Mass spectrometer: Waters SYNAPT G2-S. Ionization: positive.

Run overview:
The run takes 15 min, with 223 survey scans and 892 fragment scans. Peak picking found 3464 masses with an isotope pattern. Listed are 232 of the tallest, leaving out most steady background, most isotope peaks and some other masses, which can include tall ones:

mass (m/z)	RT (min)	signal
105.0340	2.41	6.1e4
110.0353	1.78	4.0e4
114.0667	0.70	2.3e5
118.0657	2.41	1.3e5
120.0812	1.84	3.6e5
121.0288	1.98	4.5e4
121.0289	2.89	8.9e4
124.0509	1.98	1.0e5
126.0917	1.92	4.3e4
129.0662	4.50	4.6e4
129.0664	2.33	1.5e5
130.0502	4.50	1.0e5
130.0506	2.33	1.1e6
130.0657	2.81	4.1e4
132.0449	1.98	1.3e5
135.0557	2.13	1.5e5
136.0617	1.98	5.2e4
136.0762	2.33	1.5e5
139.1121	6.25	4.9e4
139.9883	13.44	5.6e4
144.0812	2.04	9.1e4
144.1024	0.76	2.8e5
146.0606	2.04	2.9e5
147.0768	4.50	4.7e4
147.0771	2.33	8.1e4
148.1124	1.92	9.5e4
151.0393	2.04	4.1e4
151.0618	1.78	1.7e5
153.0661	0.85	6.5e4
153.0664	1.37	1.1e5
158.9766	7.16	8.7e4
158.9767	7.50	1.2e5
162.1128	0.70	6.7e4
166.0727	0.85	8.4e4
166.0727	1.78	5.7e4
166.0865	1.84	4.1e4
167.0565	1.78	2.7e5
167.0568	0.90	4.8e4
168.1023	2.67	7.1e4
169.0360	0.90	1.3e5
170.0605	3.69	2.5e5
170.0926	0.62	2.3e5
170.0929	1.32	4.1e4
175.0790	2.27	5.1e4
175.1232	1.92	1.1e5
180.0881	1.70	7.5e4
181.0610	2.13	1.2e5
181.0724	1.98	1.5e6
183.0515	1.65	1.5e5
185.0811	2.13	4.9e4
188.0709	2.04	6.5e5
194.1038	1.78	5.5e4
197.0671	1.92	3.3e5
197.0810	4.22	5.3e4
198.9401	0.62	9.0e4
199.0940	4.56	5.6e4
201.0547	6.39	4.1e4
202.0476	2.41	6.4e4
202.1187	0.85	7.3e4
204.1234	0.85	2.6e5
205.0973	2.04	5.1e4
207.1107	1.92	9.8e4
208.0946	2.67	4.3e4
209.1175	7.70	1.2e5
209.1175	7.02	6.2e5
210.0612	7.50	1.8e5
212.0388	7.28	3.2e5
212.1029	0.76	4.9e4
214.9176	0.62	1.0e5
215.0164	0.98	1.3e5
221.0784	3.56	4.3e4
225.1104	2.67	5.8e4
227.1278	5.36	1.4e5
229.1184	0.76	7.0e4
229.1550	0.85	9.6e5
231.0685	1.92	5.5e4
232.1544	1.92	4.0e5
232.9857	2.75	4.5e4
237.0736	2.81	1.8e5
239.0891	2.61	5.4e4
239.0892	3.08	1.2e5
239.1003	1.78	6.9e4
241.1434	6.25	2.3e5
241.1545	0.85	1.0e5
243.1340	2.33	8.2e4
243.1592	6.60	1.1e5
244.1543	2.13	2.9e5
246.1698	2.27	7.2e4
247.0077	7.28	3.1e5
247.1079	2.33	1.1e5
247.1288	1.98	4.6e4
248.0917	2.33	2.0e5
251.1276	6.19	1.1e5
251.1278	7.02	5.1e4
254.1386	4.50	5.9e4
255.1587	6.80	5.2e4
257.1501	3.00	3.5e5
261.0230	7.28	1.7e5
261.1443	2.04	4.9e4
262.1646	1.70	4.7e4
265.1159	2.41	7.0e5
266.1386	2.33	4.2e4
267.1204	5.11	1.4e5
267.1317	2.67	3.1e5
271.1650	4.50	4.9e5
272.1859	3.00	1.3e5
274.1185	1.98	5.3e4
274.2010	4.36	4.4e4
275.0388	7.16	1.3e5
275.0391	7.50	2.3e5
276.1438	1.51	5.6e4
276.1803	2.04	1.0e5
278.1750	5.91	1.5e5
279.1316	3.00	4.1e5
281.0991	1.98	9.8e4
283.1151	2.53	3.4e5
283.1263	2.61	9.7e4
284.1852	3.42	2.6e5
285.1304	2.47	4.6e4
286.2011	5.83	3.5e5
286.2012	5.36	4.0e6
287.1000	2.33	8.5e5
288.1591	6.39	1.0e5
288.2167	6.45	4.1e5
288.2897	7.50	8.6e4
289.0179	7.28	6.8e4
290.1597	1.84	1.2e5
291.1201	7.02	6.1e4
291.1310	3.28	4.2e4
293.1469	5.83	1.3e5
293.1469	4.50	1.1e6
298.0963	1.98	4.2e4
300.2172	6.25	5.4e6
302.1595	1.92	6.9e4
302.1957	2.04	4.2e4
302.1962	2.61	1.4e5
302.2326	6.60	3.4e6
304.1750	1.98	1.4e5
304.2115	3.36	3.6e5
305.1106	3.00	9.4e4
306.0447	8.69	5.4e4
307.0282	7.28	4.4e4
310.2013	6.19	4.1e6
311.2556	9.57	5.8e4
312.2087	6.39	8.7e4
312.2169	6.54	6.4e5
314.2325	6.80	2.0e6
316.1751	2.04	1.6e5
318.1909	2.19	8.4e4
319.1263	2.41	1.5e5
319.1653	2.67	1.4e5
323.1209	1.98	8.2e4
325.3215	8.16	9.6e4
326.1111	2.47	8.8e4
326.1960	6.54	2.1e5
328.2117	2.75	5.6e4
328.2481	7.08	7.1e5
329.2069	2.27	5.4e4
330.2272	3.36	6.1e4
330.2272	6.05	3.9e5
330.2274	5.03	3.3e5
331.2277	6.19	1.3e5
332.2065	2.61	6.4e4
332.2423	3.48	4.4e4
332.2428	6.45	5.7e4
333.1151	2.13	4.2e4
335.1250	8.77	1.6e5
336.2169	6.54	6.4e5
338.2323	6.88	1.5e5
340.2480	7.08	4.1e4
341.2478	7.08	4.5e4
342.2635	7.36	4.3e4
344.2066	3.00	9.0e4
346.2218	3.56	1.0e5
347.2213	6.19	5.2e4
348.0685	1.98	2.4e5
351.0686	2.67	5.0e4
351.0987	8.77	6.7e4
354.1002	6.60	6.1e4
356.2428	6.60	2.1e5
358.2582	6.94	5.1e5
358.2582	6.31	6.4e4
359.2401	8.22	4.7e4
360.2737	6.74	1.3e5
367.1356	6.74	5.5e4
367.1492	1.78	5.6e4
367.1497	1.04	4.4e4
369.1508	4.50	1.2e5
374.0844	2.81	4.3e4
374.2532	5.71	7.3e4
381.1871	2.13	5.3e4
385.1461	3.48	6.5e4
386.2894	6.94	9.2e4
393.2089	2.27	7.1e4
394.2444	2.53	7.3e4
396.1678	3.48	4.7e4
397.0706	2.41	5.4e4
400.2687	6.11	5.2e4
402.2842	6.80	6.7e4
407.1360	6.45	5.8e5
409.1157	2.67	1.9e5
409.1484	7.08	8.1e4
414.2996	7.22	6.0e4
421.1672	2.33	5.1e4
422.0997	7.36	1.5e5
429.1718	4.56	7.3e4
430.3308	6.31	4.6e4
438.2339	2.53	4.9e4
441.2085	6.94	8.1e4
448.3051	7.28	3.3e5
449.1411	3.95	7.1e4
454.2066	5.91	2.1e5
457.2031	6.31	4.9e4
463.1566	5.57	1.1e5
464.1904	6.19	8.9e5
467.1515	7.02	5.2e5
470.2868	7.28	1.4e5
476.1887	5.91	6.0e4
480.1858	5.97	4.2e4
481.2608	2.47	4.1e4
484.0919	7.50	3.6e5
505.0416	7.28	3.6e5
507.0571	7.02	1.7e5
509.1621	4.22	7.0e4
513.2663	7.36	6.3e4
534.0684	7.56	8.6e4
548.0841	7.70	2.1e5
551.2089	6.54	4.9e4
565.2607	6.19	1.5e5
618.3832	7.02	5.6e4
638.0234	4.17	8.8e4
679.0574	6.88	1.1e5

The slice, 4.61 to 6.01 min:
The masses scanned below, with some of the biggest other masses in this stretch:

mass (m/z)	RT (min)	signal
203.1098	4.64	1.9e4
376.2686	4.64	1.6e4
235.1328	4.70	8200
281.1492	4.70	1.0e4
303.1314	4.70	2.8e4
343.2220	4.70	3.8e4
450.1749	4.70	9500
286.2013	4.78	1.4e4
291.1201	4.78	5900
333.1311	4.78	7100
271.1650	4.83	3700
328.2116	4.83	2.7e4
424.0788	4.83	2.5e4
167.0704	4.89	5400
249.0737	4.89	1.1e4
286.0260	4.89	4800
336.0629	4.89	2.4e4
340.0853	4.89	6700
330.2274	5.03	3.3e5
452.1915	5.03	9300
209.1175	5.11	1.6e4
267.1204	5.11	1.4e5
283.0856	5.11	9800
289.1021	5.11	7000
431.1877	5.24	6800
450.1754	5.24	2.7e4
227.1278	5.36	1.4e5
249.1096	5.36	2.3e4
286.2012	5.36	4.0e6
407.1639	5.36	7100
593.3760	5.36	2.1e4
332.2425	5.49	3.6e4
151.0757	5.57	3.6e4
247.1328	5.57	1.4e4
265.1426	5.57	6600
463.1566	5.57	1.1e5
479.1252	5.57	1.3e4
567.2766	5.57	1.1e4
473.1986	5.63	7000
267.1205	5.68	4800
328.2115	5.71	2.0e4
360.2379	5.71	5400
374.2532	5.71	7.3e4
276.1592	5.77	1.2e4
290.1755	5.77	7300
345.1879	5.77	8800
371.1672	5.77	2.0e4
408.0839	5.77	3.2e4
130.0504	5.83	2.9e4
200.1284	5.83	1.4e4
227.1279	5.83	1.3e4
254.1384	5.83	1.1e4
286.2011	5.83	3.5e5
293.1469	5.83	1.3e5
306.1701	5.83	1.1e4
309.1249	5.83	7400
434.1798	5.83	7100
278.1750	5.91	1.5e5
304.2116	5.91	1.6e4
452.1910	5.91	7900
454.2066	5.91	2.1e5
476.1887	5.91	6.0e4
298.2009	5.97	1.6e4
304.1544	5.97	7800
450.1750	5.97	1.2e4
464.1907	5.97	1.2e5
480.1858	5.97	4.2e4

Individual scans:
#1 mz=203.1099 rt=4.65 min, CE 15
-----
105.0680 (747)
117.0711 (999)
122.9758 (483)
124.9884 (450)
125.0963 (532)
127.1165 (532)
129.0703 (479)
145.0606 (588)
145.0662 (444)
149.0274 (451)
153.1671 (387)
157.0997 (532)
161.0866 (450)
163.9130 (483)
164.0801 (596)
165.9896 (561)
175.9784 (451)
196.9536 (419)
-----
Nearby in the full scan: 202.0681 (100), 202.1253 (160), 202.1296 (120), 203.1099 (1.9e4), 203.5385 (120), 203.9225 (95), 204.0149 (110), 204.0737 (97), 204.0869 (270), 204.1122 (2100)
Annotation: No confident match or formula.

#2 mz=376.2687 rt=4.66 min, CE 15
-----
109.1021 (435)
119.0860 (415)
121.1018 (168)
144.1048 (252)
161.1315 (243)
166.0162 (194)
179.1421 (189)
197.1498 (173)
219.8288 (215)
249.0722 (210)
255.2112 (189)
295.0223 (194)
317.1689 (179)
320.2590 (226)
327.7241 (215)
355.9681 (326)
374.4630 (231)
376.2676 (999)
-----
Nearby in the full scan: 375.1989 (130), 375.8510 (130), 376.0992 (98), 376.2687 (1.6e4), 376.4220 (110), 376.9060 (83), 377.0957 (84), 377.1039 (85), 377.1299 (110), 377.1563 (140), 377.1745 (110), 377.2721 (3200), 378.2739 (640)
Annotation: Low-mass fragments fit 121.1018 C9H13+, 119.0860 C9H11+, 109.1021 C8H13+.

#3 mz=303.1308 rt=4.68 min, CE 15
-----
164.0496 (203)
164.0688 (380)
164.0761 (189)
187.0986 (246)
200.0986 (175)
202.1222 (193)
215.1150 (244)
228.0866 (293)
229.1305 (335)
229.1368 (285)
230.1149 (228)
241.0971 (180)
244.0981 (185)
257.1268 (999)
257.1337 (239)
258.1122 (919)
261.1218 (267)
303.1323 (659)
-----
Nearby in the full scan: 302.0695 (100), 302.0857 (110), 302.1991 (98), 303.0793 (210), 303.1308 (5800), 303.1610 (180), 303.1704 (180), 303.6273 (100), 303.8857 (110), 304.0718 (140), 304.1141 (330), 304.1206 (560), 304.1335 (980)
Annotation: Ion formula probably C14H20N2NaO4+. Another ion of the same compound would help confirm this.
Annotated peaks: 164.0688: C7H11NNaO2+; 215.1150: C11H16N2NaO+ loss of C3H4O3; 229.1305: C12H18N2NaO+ loss of C2H2O3; 230.1149: C12H17NNaO2+ loss of C2H3NO2; 244.0981: C14H14NO3+; 257.1268: C13H18N2NaO2+ loss of CH2O2; 258.1122: C13H17NNaO3+ loss of CH3NO; 261.1218: C12H18N2NaO3+ loss of C2H2O; 303.1323: C14H20N2NaO4+ precursor

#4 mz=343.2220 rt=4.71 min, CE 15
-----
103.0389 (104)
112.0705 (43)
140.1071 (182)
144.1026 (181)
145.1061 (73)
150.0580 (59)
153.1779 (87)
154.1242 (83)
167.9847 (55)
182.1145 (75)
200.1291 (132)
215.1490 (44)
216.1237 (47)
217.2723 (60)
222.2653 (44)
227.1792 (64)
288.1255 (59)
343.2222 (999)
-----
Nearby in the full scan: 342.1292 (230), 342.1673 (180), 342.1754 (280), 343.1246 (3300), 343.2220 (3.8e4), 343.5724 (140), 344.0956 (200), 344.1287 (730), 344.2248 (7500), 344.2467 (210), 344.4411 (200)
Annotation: Ion formula probably C17H31N2O5+.

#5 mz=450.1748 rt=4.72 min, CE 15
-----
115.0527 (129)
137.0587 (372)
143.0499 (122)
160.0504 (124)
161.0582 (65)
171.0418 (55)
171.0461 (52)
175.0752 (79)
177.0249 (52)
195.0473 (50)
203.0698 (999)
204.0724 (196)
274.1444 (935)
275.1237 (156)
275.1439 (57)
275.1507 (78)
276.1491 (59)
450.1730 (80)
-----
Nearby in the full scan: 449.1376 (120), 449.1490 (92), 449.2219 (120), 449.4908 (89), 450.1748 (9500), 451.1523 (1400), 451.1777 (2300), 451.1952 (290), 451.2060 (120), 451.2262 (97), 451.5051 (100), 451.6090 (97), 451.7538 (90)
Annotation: C22H28NO9+; most likely C22H27NO9 as [M+H]+. No structure assigned. Likely class: Organooxygen compounds.
Ranked candidates for C22H27NO9 [M+H]+: COc1cc(C=CC=CC(=O)N2CCCC2)ccc1OC1OC(C(=O)O)C(O)C(O)C1O (in silico), p=0.22; other, p=0.78
Annotated peaks: 137.0587: C8H9O2+; 143.0499: C10H7O+; 175.0752: C11H11O2+; 203.0698: C12H11O3+; 274.1444: C16H20NO3+; 275.1439: C20H19O+; 450.1730: C22H28NO9+ precursor

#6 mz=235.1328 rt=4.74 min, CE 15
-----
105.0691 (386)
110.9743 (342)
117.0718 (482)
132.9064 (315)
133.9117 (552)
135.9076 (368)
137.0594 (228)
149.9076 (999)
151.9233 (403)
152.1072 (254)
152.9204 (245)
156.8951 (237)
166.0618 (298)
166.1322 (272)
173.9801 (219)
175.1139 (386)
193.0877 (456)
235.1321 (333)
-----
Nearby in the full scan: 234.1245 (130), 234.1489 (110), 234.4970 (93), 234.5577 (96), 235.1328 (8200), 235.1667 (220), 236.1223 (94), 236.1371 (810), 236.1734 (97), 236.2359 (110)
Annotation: Ion formula probably C14H19O3+. Another ion of the same compound would help confirm this. Some main peaks are unassigned, so the spectrum may be mixed.

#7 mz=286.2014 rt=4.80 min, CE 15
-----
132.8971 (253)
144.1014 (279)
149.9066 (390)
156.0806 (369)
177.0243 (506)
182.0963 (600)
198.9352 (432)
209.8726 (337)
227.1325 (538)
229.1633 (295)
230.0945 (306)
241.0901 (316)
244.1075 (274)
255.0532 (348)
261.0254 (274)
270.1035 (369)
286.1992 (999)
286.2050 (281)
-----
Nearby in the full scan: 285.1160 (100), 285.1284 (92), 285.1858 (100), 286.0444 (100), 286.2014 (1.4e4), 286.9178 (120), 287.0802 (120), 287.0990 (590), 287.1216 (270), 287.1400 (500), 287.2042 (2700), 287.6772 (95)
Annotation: Ion formula C15H28NO4+; adduct and structure open. This scan alone may not settle the call. Some main peaks are unassigned, so the spectrum may be mixed.

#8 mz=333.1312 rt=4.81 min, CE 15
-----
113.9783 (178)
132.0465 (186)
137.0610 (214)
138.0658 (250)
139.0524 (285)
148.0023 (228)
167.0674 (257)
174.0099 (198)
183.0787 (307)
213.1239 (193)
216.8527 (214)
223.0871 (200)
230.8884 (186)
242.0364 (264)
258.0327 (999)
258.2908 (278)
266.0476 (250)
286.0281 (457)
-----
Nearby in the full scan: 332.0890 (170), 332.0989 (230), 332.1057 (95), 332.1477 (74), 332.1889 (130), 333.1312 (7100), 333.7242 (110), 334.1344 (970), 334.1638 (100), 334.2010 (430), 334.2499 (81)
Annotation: Ion formula probably C16H22NaO6+. Another ion of the same compound would help confirm this. Some main peaks are unassigned, so the spectrum may be mixed.

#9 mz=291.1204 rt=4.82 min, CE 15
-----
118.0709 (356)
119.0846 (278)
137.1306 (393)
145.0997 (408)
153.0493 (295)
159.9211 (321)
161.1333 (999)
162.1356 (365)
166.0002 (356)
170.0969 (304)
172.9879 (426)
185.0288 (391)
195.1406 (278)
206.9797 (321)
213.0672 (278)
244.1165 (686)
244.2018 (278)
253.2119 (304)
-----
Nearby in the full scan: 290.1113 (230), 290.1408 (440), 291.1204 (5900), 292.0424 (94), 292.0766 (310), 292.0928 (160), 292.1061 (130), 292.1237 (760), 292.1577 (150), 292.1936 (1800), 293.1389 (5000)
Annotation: Low-mass fragments fit 170.0969 C12H12N+, 161.1333 C12H17+.

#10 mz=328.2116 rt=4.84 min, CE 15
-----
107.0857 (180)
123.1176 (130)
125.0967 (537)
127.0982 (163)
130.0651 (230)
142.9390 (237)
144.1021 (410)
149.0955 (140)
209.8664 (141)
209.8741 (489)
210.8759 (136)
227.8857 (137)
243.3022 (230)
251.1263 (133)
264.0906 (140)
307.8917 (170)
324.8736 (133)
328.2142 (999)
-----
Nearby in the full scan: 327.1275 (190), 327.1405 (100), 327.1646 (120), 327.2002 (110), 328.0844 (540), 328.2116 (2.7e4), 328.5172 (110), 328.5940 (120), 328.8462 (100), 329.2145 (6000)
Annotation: Ion formula probably C17H30NO5+. The call may need more than this one scan.

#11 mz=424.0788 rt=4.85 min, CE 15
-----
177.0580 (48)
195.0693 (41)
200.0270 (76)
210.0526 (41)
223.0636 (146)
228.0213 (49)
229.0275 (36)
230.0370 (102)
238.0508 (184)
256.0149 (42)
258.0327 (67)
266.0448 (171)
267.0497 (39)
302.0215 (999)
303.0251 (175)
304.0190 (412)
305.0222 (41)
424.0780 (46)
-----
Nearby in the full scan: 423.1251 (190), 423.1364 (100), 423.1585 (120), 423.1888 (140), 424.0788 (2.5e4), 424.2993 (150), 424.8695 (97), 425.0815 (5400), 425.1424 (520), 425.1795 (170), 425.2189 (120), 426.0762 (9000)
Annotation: Tentatively CCOC(=O)c1c(COCC(=O)O)nc(CO)c(C(=O)O)c1-c1ccccc1Cl or a related isomer (C19H18ClNO8, [M+H]+). Likely class: Benzene and substituted derivatives.
Ranked candidates for C19H18ClNO8 [M+H]+: CCOC(=O)c1c(COCC(=O)O)nc(CO)c(C(=O)O)c1-c1ccccc1Cl, p=0.27; CCOC(=O)c1c(COCC(=O)O)nc(C)c(C(=O)O)c1-c1c(O)cccc1Cl (in silico), p=0.04; other, p=0.69
Annotated peaks: 200.0270: C12H7ClN+; 210.0526: C7H13ClNO4+; 228.0213: C13H7ClNO+; 230.0370: C13H9ClNO+; 238.0508: C14H8NO3+; 256.0149: C14H7ClNO2+; 258.0327: C14H9ClNO2+; 266.0448: C9H13ClNO6+; 302.0215: C15H9ClNO4+; 424.0780: C19H19ClNO8+ precursor

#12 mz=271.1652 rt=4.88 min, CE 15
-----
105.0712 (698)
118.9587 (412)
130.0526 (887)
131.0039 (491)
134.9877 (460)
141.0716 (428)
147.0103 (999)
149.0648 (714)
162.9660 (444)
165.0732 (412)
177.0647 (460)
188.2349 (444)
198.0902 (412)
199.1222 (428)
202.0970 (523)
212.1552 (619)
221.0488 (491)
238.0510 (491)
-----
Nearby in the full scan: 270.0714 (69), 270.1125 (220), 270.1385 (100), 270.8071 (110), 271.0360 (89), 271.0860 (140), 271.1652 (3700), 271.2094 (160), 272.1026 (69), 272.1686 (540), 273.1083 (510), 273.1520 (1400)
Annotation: Unassigned.

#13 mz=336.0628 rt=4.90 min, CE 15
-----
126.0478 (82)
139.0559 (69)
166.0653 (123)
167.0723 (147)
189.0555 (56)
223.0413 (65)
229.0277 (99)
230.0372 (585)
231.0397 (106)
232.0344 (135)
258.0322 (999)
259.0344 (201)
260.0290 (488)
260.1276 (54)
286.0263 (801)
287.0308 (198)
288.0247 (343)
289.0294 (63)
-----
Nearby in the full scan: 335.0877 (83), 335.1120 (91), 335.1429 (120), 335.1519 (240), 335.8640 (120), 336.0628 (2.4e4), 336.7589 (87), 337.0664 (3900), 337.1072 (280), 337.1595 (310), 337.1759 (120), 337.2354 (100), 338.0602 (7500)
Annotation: Ion formula C16H15ClNO5+; adduct and structure open. Likely class: Benzene and substituted derivatives.
Annotated peaks: 166.0653: C12H8N+; 189.0555: C11H9O3+; 229.0277: C10H10ClO4+; 230.0372: C13H9ClNO+; 258.0322: C14H9ClNO2+ loss of C2H6O3; 286.0263: C15H9ClNO3+

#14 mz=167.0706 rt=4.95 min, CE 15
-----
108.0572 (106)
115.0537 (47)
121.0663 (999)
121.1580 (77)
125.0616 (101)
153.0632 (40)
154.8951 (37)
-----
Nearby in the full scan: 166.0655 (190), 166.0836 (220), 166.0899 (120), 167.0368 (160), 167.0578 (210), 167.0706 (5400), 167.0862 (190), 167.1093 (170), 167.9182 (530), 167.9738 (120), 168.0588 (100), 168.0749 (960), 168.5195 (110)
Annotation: C9H11O3+; most likely C9H10O3 as [M+H]+. No structure assigned.
Ranked candidates for C9H10O3 [M+H]+: 3-Methoxyphenylacetic acid, COc1cccc(CC(=O)O)c1, p=0.21; other, p=0.79
Annotated peaks: 121.0663: C8H9O+ loss of CH2O2

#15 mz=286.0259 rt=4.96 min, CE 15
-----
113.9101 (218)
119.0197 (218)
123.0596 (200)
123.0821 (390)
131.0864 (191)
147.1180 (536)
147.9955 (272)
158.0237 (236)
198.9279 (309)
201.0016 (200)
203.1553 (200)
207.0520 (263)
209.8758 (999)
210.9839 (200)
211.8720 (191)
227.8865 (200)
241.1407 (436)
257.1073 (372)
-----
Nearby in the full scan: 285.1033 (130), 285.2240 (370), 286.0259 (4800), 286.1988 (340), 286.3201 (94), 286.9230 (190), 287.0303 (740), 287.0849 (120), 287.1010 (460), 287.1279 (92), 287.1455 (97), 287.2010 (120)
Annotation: Comes out with scan 13, which has this ion among its fragments, so it may be a piece broken off in the ion source. Without that clue: Unassigned.

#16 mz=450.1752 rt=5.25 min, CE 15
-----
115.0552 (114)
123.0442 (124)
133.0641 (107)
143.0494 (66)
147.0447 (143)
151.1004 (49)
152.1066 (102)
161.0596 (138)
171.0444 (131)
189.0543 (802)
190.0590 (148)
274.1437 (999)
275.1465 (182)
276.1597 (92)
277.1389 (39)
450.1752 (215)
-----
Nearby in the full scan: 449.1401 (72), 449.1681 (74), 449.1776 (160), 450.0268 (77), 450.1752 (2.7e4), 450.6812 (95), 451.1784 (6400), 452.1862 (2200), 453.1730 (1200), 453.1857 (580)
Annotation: C22H28NO9+; most likely C22H27NO9 as [M+H]+. No structure assigned. Likely class: Organooxygen compounds.
Ranked candidates for C22H27NO9 [M+H]+: O=C(O)C1OC(Oc2cc(C=CC=CC(=O)N3CCCCC3)ccc2O)C(O)C(O)C1O, p=0.17; O=C(O)C1OC(Oc2ccc(C=CC=CC(=O)N3CCCCC3)cc2O)C(O)C(O)C1O (in silico), p=0.06; other, p=0.77
Annotated peaks: 115.0552: C9H7+; 123.0442: C7H7O2+; 133.0641: C9H9O+; 143.0494: C10H7O+; 147.0447: C9H7O2+; 152.1066: C9H14NO+; 161.0596: C10H9O2+; 171.0444: C11H7O2+; 189.0543: C11H9O3+; 274.1437: C16H20NO3+; 276.1597: C16H22NO3+; 450.1752: C22H28NO9+ precursor

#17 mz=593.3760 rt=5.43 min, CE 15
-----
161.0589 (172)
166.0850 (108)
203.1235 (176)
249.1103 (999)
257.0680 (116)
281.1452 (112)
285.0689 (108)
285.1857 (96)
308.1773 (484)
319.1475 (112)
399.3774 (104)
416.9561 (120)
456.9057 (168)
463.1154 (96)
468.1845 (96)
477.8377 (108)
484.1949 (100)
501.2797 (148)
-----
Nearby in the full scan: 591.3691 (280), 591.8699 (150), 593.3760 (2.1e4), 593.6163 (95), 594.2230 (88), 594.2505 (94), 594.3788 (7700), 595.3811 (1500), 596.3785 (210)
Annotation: Ion formula C30H54N2NaO8+; adduct and structure open. Likely class: Fatty Acyls. Another ion of the same compound would help confirm this.
Annotated peaks: 161.0589: C10H9O2+; 281.1452: C12H22N2NaO4+; 285.1857: C19H25O2+

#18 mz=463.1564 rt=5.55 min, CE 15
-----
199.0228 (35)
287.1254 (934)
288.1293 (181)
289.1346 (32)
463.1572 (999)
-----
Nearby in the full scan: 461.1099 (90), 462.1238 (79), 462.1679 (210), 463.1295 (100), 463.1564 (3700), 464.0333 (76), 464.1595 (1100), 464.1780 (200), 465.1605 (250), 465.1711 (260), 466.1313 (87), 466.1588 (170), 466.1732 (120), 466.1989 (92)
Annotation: C21H28NaO10+; most likely C21H28O10 as [M+Na]+. No structure assigned.
Ranked candidates for C21H28O10 [M+Na]+: gamma-CEHC glucuronide, Cc1c(OC2OC(C(=O)O)C(O)C(O)C2O)cc2c(c1C)OC(C)(CCC(=O)O)CC2, p=0.44; other, p=0.56
Annotated peaks: 287.1254: C15H20NaO4+; 463.1572: C21H28NaO10+ precursor

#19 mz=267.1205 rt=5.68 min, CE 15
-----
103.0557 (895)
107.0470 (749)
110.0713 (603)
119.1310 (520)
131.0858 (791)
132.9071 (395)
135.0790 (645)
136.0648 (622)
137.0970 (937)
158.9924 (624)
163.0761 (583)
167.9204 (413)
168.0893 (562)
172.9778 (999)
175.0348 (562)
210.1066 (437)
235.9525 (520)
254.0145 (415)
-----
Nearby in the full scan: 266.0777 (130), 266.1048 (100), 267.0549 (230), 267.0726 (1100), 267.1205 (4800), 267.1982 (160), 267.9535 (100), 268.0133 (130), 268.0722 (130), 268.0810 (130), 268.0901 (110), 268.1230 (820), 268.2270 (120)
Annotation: Ion formula probably C14H19O5+. This scan alone may not settle the call. Some main peaks are unassigned, so the spectrum may be mixed.

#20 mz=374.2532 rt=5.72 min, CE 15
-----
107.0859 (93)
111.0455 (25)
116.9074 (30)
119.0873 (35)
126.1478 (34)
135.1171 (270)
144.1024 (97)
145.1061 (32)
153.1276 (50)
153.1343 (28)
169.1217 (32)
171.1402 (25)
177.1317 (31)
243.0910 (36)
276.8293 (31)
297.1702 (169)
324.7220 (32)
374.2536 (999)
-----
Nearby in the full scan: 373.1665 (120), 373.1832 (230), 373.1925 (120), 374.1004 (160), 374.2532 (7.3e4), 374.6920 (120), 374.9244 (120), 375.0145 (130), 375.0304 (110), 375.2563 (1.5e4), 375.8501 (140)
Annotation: C19H36NO6+; most likely C19H35NO6 as [M+H]+. No structure assigned. This scan alone may not settle the call.
Annotated peaks: 107.0859: C8H11+; 111.0455: C6H7O2+; 135.1171: C10H15+; 144.1024: C7H14NO2+; 153.1276: C10H17O+; 169.1217: C10H17O2+; 297.1702: C16H25O5+; 374.2536: C19H36NO6+ precursor

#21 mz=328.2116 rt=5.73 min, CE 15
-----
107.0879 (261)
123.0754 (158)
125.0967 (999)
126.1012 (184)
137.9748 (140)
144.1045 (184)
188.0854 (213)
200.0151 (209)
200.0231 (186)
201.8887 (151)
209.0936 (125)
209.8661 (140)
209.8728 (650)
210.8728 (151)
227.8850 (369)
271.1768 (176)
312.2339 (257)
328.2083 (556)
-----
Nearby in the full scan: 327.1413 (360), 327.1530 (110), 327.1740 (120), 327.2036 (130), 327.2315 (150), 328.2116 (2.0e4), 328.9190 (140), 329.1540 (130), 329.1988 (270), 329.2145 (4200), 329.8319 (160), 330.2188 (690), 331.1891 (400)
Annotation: Ion formula probably C17H30NO5+. Another ion of the same compound would help confirm this. Some main peaks are unassigned, so the spectrum may be mixed.

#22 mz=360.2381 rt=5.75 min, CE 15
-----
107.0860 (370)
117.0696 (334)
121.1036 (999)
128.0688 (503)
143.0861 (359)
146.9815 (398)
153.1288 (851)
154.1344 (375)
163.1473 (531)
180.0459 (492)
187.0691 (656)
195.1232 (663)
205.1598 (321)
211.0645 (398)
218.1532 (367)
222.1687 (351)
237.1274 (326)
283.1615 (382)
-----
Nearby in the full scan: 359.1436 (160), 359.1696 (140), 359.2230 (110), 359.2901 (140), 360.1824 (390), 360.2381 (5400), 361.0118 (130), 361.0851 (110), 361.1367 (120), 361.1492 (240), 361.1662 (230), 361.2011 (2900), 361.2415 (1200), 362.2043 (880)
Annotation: Ion formula probably C18H34NO6+. The call may need more than this one scan. Some main peaks are unassigned, so the spectrum may be mixed.

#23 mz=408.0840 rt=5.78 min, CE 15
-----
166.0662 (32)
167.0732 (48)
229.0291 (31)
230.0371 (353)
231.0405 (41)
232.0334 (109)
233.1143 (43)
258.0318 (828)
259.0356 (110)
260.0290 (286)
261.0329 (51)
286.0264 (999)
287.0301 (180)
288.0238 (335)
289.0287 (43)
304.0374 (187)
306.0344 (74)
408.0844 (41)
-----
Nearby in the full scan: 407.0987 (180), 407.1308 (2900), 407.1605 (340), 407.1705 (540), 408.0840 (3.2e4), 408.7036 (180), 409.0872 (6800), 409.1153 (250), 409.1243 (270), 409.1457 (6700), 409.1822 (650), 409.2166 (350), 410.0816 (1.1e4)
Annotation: Tentatively CCOC(=O)c1c(COCC(=O)O)nc(C)c(C(=O)O)c1-c1ccccc1Cl or a related isomer (C19H18ClNO7, [M+H]+). Likely class: Benzene and substituted derivatives.
Ranked candidates for C19H18ClNO7 [M+H]+: CCOC(=O)c1c(COCC(=O)O)nc(C)c(C(=O)O)c1-c1ccccc1Cl, p=0.31; other, p=0.69
Annotated peaks: 230.0371: C13H9ClNO+; 258.0318: C14H9ClNO2+; 286.0264: C15H9ClNO3+; 304.0374: C15H11ClNO4+; 306.0344: C18H9ClNO2+; 408.0844: C19H19ClNO7+ precursor

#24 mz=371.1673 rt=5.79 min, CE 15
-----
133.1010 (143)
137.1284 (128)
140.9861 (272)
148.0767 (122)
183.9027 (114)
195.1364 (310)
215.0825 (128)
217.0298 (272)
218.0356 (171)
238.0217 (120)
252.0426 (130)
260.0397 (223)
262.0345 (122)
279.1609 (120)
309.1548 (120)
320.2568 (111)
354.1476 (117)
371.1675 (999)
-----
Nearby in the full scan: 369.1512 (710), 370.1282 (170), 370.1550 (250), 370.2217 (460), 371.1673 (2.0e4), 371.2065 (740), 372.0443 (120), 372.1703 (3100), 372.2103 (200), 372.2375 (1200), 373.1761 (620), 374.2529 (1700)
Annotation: Ion formula C16H28NaO8+; adduct and structure open. This scan alone may not settle the call. Some main peaks are unassigned, so the spectrum may be mixed.

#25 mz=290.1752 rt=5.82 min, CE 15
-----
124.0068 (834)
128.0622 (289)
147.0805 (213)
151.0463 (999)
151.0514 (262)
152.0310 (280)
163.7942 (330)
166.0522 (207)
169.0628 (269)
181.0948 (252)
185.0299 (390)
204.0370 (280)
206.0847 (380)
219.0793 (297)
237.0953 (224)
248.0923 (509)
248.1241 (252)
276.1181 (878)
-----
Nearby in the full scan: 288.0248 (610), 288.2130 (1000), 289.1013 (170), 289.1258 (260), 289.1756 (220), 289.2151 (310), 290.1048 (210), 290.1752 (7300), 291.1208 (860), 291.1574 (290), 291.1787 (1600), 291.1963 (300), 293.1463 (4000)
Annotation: Ion formula probably C17H24NO3+. This scan alone may not settle the call. Some main peaks are unassigned, so the spectrum may be mixed.

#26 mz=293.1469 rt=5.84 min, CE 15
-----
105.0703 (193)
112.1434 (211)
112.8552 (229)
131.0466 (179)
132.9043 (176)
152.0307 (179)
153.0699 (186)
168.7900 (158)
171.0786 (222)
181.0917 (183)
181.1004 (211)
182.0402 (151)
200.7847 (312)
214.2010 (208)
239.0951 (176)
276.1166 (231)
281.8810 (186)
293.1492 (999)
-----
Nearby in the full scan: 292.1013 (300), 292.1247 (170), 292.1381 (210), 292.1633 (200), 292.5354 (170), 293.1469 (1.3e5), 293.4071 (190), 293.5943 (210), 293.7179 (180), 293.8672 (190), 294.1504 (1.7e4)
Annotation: Ion formula C13H22N2NaO4+; adduct and structure open. This scan alone may not settle the call. Some main peaks are unassigned, so the spectrum may be mixed.

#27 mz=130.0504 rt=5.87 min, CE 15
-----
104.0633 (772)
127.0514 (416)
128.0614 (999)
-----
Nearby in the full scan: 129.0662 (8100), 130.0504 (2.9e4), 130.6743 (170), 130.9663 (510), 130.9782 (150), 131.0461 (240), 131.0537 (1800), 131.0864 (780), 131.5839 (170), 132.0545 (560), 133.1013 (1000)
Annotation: Ion formula C5H8NO3+; adduct and structure open. This scan alone may not settle the call. Some main peaks are unassigned, so the spectrum may be mixed.

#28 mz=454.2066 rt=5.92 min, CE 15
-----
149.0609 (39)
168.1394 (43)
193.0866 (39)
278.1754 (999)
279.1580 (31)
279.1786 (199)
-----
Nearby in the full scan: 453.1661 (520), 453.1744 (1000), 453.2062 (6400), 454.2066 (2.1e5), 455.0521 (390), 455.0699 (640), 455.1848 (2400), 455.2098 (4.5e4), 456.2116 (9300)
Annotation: C22H32NO9+; most likely C22H31NO9 as [M+H]+. No structure assigned. Likely class: Organooxygen compounds.
Ranked candidates for C22H31NO9 [M+H]+: O=C(O)C1OC(Oc2cc(CCCCC(=O)N3CCCCC3)ccc2O)C(O)C(O)C1O (in silico), p=0.08; O=C(O)C1OC(Oc2ccc(CCCCC(=O)N3CCCCC3)cc2O)C(O)C(O)C1O (in silico), p=0.08; other, p=0.84
Annotated peaks: 168.1394: C10H18NO+; 278.1754: C16H24NO3+

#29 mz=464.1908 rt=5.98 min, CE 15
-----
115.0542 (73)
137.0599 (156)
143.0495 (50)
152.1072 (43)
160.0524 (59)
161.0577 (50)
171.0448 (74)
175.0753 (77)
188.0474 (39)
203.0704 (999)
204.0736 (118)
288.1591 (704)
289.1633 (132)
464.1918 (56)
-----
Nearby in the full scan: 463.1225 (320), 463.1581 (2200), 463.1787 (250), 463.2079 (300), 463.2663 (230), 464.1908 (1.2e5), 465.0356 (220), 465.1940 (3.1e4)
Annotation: C23H30NO9+; most likely C23H29NO9 as [M+H]+. No structure assigned. Likely class: Organooxygen compounds.
Ranked candidates for C23H29NO9 [M+H]+: COc1cc(C=CC=CC(=O)N2CCCCC2)ccc1OC1OC(C(=O)O)C(O)C(O)C1O (in silico), p=0.21; COc1ccc(C=CC=CC(=O)N2CCCCC2)cc1OC1OC(C(=O)O)C(O)C(O)C1O (in silico), p=0.03; other, p=0.76
Annotated peaks: 115.0542: C9H7+; 137.0599: C8H9O2+; 143.0495: C10H7O+; 152.1072: C9H14NO+; 171.0448: C11H7O2+; 175.0753: C11H11O2+; 203.0704: C12H11O3+; 288.1591: C17H22NO3+; 464.1918: C23H30NO9+ precursor

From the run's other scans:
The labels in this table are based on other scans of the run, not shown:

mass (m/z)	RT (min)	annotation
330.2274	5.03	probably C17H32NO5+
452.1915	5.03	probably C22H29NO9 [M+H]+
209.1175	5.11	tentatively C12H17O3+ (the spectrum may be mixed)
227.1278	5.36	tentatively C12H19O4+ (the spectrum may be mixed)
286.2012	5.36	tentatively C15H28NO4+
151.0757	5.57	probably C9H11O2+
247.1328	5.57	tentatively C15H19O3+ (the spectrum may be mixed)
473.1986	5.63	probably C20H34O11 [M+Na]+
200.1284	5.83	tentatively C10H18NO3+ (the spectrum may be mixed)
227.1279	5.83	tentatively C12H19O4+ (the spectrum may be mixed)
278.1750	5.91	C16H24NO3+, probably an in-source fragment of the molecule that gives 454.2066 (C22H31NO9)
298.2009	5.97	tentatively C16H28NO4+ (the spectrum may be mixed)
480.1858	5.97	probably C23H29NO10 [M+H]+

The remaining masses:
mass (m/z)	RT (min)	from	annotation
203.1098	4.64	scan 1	no label
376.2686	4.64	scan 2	no label
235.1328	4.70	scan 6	tentatively C14H19O3+ (the spectrum may be mixed)
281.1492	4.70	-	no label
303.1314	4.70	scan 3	tentatively C14H20N2NaO4+
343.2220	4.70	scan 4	tentatively C17H31N2O5+
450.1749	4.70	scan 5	probably C22H27NO9 [M+H]+
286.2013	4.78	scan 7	probably C15H28NO4+ (the spectrum may be mixed)
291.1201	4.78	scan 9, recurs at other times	no label (perhaps background, or a peak's tail)
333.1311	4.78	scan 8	tentatively C16H22NaO6+ (the spectrum may be mixed)
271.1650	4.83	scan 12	no label
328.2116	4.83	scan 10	tentatively C17H30NO5+
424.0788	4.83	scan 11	tentatively CCOC(=O)c1c(COCC(=O)O)nc(CO)c(C(=O)O)c1-c1ccccc1Cl or an isomer, C19H18ClNO8 [M+H]+
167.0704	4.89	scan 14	probably C9H10O3 [M+H]+
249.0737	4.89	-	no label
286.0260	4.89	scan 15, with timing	probably an in-source fragment of the molecule that gives 336.0629 (C16H15ClNO5+)
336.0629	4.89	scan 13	C16H15ClNO5+
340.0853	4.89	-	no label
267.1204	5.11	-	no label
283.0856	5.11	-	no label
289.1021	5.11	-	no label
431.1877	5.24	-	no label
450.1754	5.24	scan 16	probably C22H27NO9 [M+H]+
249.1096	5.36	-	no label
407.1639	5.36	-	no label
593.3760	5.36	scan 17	probably C30H54N2NaO8+
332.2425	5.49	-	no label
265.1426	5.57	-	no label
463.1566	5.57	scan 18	probably C21H28O10 [M+Na]+
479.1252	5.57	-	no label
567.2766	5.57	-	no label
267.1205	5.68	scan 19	tentatively C14H19O5+ (the spectrum may be mixed)
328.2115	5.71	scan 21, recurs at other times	tentatively C17H30NO5+ (the spectrum may be mixed) (perhaps background, or a peak's tail)
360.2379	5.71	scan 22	tentatively C18H34NO6+ (the spectrum may be mixed)
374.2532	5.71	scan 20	probably C19H35NO6 [M+H]+
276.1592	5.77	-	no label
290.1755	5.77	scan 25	tentatively C17H24NO3+ (the spectrum may be mixed)
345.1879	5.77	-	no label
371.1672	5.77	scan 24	probably C16H28NaO8+ (the spectrum may be mixed)
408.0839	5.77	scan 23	tentatively CCOC(=O)c1c(COCC(=O)O)nc(C)c(C(=O)O)c1-c1ccccc1Cl or an isomer, C19H18ClNO7 [M+H]+
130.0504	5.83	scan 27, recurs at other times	probably C5H8NO3+ (the spectrum may be mixed) (perhaps background, or a peak's tail)
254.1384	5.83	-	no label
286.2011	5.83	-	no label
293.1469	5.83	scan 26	probably C13H22N2NaO4+ (the spectrum may be mixed)
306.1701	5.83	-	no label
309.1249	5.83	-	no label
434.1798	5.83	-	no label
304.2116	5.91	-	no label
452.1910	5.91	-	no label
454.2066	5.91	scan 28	probably C22H31NO9 [M+H]+
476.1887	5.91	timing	probably [M+Na]+ of the molecule that gives 454.2066 (C22H31NO9)
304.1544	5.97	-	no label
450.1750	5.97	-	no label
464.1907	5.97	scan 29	probably C23H29NO9 [M+H]+

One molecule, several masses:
- At 5.91 min, 3 masses probably come from one molecule, C22H31NO9: 454.2066 [M+H]+, 476.1887 [M+Na]+ and 278.1750 fragment.